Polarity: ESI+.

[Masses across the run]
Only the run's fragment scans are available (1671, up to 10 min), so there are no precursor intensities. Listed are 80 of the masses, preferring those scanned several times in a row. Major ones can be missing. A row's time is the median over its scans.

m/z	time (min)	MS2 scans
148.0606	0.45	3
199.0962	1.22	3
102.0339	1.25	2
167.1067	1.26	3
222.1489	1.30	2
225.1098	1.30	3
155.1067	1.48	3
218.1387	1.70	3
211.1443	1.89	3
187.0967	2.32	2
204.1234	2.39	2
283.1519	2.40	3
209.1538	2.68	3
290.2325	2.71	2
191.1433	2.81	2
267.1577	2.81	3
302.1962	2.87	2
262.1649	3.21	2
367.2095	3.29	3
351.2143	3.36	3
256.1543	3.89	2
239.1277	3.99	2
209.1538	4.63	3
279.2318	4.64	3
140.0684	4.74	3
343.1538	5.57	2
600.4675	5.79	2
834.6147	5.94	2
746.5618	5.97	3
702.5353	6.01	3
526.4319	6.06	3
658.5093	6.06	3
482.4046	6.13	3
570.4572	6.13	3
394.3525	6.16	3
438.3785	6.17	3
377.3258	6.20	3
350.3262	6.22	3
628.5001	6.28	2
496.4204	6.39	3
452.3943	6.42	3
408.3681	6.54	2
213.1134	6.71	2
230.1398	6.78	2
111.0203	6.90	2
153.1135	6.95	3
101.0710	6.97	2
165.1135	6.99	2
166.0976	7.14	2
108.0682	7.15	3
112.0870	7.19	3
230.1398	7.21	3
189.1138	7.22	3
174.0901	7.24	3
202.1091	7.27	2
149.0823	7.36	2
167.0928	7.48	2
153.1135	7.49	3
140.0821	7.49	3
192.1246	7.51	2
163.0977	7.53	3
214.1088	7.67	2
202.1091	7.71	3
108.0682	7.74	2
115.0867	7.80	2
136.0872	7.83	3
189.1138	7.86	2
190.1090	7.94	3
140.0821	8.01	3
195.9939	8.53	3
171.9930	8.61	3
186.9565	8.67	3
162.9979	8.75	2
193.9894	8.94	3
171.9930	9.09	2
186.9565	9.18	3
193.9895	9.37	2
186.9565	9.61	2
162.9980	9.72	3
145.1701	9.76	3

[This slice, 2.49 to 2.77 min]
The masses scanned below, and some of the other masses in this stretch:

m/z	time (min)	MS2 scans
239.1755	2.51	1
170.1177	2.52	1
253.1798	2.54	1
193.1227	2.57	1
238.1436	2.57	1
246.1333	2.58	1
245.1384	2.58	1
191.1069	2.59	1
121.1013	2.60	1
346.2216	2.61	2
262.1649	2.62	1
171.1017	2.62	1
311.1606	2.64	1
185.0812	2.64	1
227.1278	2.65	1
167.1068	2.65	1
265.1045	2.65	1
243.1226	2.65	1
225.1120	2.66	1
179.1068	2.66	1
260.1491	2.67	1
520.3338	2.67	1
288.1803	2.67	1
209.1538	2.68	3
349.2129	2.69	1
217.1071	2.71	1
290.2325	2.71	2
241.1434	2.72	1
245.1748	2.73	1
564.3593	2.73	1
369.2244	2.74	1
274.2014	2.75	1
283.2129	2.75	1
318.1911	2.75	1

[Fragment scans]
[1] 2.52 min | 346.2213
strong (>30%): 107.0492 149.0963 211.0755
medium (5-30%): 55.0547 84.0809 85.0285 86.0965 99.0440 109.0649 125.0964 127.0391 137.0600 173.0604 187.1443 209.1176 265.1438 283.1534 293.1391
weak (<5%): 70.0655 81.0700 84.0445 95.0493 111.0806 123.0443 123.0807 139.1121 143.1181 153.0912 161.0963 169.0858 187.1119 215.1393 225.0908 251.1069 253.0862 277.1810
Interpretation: Ion formula probably C17H32NO6+. This scan alone may not settle the call.
Peak formulas, by exact mass:
55.0547: C4H7+
84.0445: C4H6NO+
84.0809: C5H10N+
85.0285: C4H5O2+
86.0965: C5H12N+
95.0493: C6H7O+
99.0440: C5H7O2+
107.0492: C7H7O+
109.0649: C7H9O+
123.0443: C7H7O2+
123.0807: C8H11O+
125.0964: C8H13O+
127.0391: C6H7O3+
137.0600: C8H9O2+
139.1121: C9H15O+
149.0963: C10H13O+
153.0912: C9H13O2+
161.0963: C11H13O+
173.0604: C11H9O2+
265.1438: C15H21O4+
283.1534: C15H23O5+

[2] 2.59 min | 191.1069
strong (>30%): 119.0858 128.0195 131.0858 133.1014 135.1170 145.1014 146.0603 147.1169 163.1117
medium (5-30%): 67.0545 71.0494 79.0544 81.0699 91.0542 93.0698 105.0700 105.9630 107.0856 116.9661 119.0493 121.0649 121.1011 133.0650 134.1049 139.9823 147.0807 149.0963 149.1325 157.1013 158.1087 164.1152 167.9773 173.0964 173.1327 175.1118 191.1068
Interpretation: The ion is C12H15O2+.
Peak formulas, by exact mass:
67.0545: C5H7+
71.0494: C4H7O+
79.0544: C6H7+
81.0699: C6H9+
91.0542: C7H7+
93.0698: C7H9+
105.0700: C8H9+
107.0856: C8H11+
119.0493: C8H7O+
119.0858: C9H11+
121.0649: C8H9O+
121.1011: C9H13+
131.0858: C10H11+
133.0650: C9H9O+
133.1014: C10H13+
135.1170: C10H15+
145.1014: C11H13+
147.0807: C10H11O+
147.1169: C11H15+
149.0963: C10H13O+
163.1117: C11H15O+
173.0964: C12H13O+
191.1068: C12H15O2+ (precursor)

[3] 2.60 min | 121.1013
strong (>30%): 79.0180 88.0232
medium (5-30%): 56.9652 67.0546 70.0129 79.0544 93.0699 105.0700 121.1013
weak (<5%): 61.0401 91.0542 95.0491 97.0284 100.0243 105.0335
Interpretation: The ion is C9H13+. This scan alone may not settle the call. Some main peaks are unassigned, so the spectrum may be mixed.

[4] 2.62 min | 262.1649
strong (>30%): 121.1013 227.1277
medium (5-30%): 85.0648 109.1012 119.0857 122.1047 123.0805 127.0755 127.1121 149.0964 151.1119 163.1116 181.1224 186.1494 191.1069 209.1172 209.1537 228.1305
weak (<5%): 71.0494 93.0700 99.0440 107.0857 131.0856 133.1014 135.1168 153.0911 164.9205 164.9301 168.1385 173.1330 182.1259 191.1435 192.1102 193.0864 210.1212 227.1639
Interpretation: Ion C12H24NO5+, likely [M+NH4]+ of C12H20O5; structure open.
Peak formulas, by exact mass:
71.0494: C4H7O+
85.0648: C5H9O+
99.0440: C5H7O2+
109.1012: C8H13+
119.0857: C9H11+
121.1013: C9H13+
123.0805: C8H11O+
127.0755: C7H11O2+
127.1121: C8H15O+
149.0964: C10H13O+
151.1119: C10H15O+
163.1116: C11H15O+
181.1224: C11H17O2+
186.1494: C10H20NO2+
191.1069: C12H15O2+
209.1172: C12H17O3+
227.1277: C12H19O4+

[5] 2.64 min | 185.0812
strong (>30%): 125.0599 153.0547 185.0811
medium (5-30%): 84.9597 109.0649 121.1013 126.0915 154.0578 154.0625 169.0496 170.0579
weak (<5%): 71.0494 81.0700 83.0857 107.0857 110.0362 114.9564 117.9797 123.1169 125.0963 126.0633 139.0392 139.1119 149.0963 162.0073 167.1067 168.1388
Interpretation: Ion C9H13O4+, likely [M+H]+ of C9H12O4; structure open.
Peak formulas, by exact mass:
109.0649: C7H9O+
125.0599: C7H9O2+
153.0547: C8H9O3+
154.0625: C8H10O3+•
169.0496: C8H9O4+
185.0811: C9H13O4+ (precursor)
Ranked candidates for C9H12O4 [M+H]+:
2,4,5-trimethoxyphenol, COc1cc(OC)c(OC)cc1O (20%)
3,4,5-Trimethoxyphenol, COc1cc(O)cc(OC)c1OC (8%)
something else (72%)

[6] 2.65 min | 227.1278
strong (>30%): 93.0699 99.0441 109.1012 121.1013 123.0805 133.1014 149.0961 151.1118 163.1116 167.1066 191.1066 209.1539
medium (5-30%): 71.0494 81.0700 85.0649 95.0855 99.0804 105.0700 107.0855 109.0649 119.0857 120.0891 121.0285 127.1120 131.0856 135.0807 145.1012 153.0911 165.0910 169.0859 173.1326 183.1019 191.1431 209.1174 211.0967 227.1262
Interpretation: Comes out with scan 4, and together they fit one molecule, C12H20O5, as [M+NH4]+ there and [M+H-H2O]+ here. That would make the ion C12H19O4+.
Peak formulas, by exact mass:
71.0494: C4H7O+
81.0700: C6H9+
85.0649: C5H9O+
93.0699: C7H9+
95.0855: C7H11+
99.0441: C5H7O2+
99.0804: C6H11O+
105.0700: C8H9+
107.0855: C8H11+
109.0649: C7H9O+
109.1012: C8H13+
119.0857: C9H11+
121.0285: C7H5O2+
121.1013: C9H13+
123.0805: C8H11O+
127.1120: C8H15O+
131.0856: C10H11+
133.1014: C10H13+
135.0807: C9H11O+
145.1012: C11H13+
149.0961: C10H13O+
151.1118: C10H15O+
153.0911: C9H13O2+
163.1116: C11H15O+
165.0910: C10H13O2+
167.1066: C10H15O2+
169.0859: C9H13O3+
183.1019: C10H15O3+
191.1066: C12H15O2+
209.1174: C12H17O3+
211.0967: C11H15O4+
227.1262: C12H19O4+ (precursor)

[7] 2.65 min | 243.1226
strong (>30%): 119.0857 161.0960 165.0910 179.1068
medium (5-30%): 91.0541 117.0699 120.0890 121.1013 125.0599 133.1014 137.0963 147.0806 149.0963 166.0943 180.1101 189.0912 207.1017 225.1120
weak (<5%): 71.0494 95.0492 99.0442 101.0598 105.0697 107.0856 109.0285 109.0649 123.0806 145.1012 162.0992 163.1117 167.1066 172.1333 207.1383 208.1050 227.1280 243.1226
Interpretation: The ion is C12H19O5+.
Peak formulas, by exact mass:
91.0541: C7H7+
107.0856: C8H11+
117.0699: C9H9+
119.0857: C9H11+
121.1013: C9H13+
125.0599: C7H9O2+
133.1014: C10H13+
137.0963: C9H13O+
147.0806: C10H11O+
149.0963: C10H13O+
161.0960: C11H13O+
163.1117: C11H15O+
165.0910: C10H13O2+
179.1068: C11H15O2+
189.0912: C12H13O2+
207.1017: C12H15O3+
225.1120: C12H17O4+
243.1226: C12H19O5+ (precursor)

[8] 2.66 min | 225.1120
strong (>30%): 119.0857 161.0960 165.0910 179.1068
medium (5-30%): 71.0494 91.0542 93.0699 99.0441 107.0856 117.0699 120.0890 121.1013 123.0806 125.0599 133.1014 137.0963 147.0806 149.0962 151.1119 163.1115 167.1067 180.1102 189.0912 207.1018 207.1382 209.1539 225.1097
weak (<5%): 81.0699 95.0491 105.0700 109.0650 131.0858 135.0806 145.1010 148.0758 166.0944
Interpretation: The ion is C12H17O4+.
Peak formulas, by exact mass:
71.0494: C4H7O+
91.0542: C7H7+
93.0699: C7H9+
95.0491: C6H7O+
99.0441: C5H7O2+
105.0700: C8H9+
107.0856: C8H11+
109.0650: C7H9O+
117.0699: C9H9+
119.0857: C9H11+
121.1013: C9H13+
123.0806: C8H11O+
125.0599: C7H9O2+
131.0858: C10H11+
133.1014: C10H13+
135.0806: C9H11O+
137.0963: C9H13O+
145.1010: C11H13+
147.0806: C10H11O+
149.0962: C10H13O+
151.1119: C10H15O+
161.0960: C11H13O+
163.1115: C11H15O+
165.0910: C10H13O2+
167.1067: C10H15O2+
179.1068: C11H15O2+
189.0912: C12H13O2+
207.1018: C12H15O3+
225.1097: C12H17O4+ (precursor)

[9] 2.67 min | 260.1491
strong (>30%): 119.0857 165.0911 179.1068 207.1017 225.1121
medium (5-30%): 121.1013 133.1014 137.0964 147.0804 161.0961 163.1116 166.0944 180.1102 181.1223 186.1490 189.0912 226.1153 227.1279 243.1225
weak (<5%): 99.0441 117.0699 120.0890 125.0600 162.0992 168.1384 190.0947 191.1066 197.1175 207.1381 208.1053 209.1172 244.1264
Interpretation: The ion is C12H22NO5+.
Peak formulas, by exact mass:
117.0699: C9H9+
119.0857: C9H11+
121.1013: C9H13+
133.1014: C10H13+
137.0964: C9H13O+
147.0804: C10H11O+
161.0961: C11H13O+
163.1116: C11H15O+
165.0911: C10H13O2+
179.1068: C11H15O2+
181.1223: C11H17O2+
186.1490: C10H20NO2+
189.0912: C12H13O2+
207.1017: C12H15O3+
225.1121: C12H17O4+
243.1225: C12H19O5+

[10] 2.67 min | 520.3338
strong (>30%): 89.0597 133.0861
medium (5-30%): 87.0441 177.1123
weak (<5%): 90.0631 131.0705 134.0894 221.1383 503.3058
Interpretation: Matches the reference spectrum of undecaethylene glycol. Formula C22H46O12, ion [M+NH4]+, structure OCCOCCOCCOCCOCCOCCOCCOCCOCCOCCOCCO. (Organic oxygen compounds > Organooxygen compounds).
Peak formulas, by exact mass:
87.0441: C4H7O2+
89.0597: C4H9O2+ from *CCOCCO
131.0705: C6H11O3+
133.0861: C6H13O3+ from *CCOCCOCCO
177.1123: C8H17O4+ from *CCOCCOCCOCCO
221.1383: C10H21O5+ from *CCOCCOCCOCCOCCO
503.3058: C22H47O12+

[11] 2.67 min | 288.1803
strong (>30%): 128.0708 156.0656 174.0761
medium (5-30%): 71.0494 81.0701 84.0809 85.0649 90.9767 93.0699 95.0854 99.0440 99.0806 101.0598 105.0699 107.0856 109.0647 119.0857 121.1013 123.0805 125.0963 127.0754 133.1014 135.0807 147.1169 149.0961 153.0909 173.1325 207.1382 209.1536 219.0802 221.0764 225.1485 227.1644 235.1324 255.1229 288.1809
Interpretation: The ion is C14H26NO5+.
Peak formulas, by exact mass:
71.0494: C4H7O+
81.0701: C6H9+
85.0649: C5H9O+
93.0699: C7H9+
95.0854: C7H11+
99.0440: C5H7O2+
99.0806: C6H11O+
101.0598: C5H9O2+
105.0699: C8H9+
107.0856: C8H11+
109.0647: C7H9O+
119.0857: C9H11+
121.1013: C9H13+
123.0805: C8H11O+
125.0963: C8H13O+
127.0754: C7H11O2+
133.1014: C10H13+
135.0807: C9H11O+
147.1169: C11H15+
149.0961: C10H13O+
153.0909: C9H13O2+
156.0656: C7H10NO3+
173.1325: C13H17+
174.0761: C7H12NO4+
207.1382: C13H19O2+
209.1536: C13H21O2+
225.1485: C13H21O3+
227.1644: C13H23O3+
235.1324: C14H19O3+
288.1809: C14H26NO5+ (precursor)

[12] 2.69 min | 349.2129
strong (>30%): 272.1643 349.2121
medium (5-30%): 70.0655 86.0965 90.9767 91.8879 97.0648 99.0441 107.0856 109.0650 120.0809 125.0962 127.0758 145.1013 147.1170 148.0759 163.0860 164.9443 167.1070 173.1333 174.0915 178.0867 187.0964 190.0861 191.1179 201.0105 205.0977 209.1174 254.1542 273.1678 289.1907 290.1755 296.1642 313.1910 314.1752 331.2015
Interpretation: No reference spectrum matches. Formula candidates: C19H29N2O4+ 0.83. The first would be C19H28N2O4 as [M+H]+. Under C19H29N2O4+: assigned product ions: 331.2015 C19H27N2O3+, 314.1752 C19H24NO3+, 313.1910 C19H25N2O2+, 296.1642 C19H22NO2+, 290.1755 C17H24NO3+, 289.1907 C17H25N2O2+, 272.1643 C17H22NO2+, 254.1542 C17H20NO+, 209.1174 C12H17O3+, 205.0977 C11H13N2O2+, 191.1179 C11H15N2O+, 190.0861 C11H12NO2+, 187.0964 C9H15O4+, 178.0867 C10H12NO2+, 174.0915 C11H12NO+, 173.1333 C13H17+, 167.1070 C10H15O2+, 163.0860 C9H11N2O+, 148.0759 C9H10NO+, 147.1170 C11H15+, 145.1013 C11H13+, 127.0758 C7H11O2+, 125.0962 C8H13O+, 120.0809 C8H10N+, 109.0650 C7H9O+, 107.0856 C8H11+, 99.0441 C5H7O2+, 97.0648 C6H9O+, 86.0965 C5H12N+, 70.0655 C4H8N+. Neutral losses: H2O to 331.2015, H2O + NH3 to 314.1752, 2 H2O to 313.1910.

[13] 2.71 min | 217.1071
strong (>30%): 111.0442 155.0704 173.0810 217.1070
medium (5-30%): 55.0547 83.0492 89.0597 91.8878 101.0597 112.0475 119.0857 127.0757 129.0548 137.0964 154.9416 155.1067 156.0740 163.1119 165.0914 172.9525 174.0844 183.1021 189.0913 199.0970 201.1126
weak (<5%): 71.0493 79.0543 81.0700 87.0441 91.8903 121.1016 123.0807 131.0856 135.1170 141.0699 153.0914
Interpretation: The ion is C10H17O5+.
Peak formulas, by exact mass:
55.0547: C4H7+
71.0493: C4H7O+
79.0543: C6H7+
81.0700: C6H9+
83.0492: C5H7O+
87.0441: C4H7O2+
89.0597: C4H9O2+
101.0597: C5H9O2+
111.0442: C6H7O2+
119.0857: C9H11+
121.1016: C9H13+
123.0807: C8H11O+
127.0757: C7H11O2+
129.0548: C6H9O3+
137.0964: C9H13O+
153.0914: C9H13O2+
155.0704: C8H11O3+
155.1067: C9H15O2+
173.0810: C8H13O4+
199.0970: C10H15O4+
217.1070: C10H17O5+ (precursor)

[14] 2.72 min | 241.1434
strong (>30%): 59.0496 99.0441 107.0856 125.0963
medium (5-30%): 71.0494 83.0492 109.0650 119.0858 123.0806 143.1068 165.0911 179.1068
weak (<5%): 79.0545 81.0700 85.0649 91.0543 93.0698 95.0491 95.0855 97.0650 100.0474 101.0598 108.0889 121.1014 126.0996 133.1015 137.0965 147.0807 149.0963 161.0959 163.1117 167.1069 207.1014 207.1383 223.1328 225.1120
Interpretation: The ion is C13H21O4+.
Peak formulas, by exact mass:
59.0496: C3H7O+
71.0494: C4H7O+
83.0492: C5H7O+
99.0441: C5H7O2+
107.0856: C8H11+
109.0650: C7H9O+
119.0858: C9H11+
121.1014: C9H13+
123.0806: C8H11O+
125.0963: C8H13O+
137.0965: C9H13O+
143.1068: C8H15O2+
161.0959: C11H13O+
165.0911: C10H13O2+
179.1068: C11H15O2+
207.1014: C12H15O3+

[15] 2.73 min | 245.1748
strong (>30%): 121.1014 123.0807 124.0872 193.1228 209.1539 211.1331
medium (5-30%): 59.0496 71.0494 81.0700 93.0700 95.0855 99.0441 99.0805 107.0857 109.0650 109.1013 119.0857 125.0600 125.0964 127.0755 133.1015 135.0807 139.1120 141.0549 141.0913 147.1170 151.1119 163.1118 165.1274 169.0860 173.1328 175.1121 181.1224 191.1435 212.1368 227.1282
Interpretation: Ion C13H25O4+, likely [M+H]+ of C13H24O4; structure open.
Peak formulas, by exact mass:
59.0496: C3H7O+
71.0494: C4H7O+
81.0700: C6H9+
93.0700: C7H9+
95.0855: C7H11+
99.0441: C5H7O2+
99.0805: C6H11O+
107.0857: C8H11+
109.0650: C7H9O+
109.1013: C8H13+
119.0857: C9H11+
121.1014: C9H13+
123.0807: C8H11O+
125.0600: C7H9O2+
125.0964: C8H13O+
127.0755: C7H11O2+
133.1015: C10H13+
139.1120: C9H15O+
141.0913: C8H13O2+
147.1170: C11H15+
151.1119: C10H15O+
163.1118: C11H15O+
165.1274: C11H17O+
173.1328: C13H17+
175.1121: C12H15O+
181.1224: C11H17O2+
191.1435: C13H19O+
193.1228: C12H17O2+
209.1539: C13H21O2+
211.1331: C12H19O3+

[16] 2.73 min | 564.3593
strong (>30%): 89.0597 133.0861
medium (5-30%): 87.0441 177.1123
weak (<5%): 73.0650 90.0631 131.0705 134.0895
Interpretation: Neutral formula C24H50O13 ([M+NH4]+); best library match dodecaethylene glycol, SMILES OCCOCCOCCOCCOCCOCCOCCOCCOCCOCCOCCOCCO. Stereochemistry is not determined. Belongs to Organic oxygen compounds > Organooxygen compounds.
Peak formulas, by exact mass:
73.0650: C4H9O+
87.0441: C4H7O2+
89.0597: C4H9O2+ from *CCOCCO
131.0705: C6H11O3+
133.0861: C6H13O3+ from *CCOCCOCCO
177.1123: C8H17O4+ from *CCOCCOCCOCCO

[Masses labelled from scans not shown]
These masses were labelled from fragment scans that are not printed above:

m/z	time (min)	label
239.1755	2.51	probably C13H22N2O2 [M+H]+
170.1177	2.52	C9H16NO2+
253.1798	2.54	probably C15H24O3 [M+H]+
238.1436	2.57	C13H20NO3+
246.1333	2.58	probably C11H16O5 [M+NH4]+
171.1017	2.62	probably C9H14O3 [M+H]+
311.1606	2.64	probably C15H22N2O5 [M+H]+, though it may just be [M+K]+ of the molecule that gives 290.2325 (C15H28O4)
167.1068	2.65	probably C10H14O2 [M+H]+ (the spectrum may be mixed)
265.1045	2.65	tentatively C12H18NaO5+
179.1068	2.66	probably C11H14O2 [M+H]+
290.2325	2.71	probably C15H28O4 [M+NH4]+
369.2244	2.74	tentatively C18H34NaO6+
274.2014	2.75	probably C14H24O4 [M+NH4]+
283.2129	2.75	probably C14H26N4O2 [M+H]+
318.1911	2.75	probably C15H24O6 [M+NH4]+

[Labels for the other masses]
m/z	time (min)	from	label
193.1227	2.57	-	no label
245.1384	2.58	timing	probably [M+H]+ of the molecule that gives 262.1649 (C12H20O5)
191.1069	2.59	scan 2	C12H15O2+
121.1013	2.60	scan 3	probably C9H13+ (the spectrum may be mixed)
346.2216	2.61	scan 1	tentatively C17H32NO6+
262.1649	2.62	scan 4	probably C12H20O5 [M+NH4]+
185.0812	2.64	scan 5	probably C9H12O4 [M+H]+
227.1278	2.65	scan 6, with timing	probably [M+H-H2O]+ of the molecule that gives 262.1649 (C12H20O5)
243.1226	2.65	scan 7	C12H19O5+
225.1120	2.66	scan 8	C12H17O4+
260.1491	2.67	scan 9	C12H22NO5+
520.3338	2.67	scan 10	putatively undecaethylene glycol, C22H46O12 [M+NH4]+, usually a lab contaminant
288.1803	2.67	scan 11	C14H26NO5+
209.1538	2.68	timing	probably [M+H-2H2O]+ of the molecule that gives 245.1748 (C13H24O4)
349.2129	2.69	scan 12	no label
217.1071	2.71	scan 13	C10H17O5+
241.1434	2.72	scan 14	C13H21O4+
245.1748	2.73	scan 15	probably C13H24O4 [M+H]+
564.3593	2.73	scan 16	putatively dodecaethylene glycol, C24H50O13 [M+NH4]+, usually a lab contaminant

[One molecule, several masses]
- At 2.62 min, 3 masses probably come from one molecule, C12H20O5: 262.1649 [M+NH4]+, 245.1384 [M+H]+ and 227.1278 [M+H-H2O]+.
- At 2.73 min, 2 masses probably come from one molecule, C13H24O4: 245.1748 [M+H]+ and 209.1538 [M+H-2H2O]+.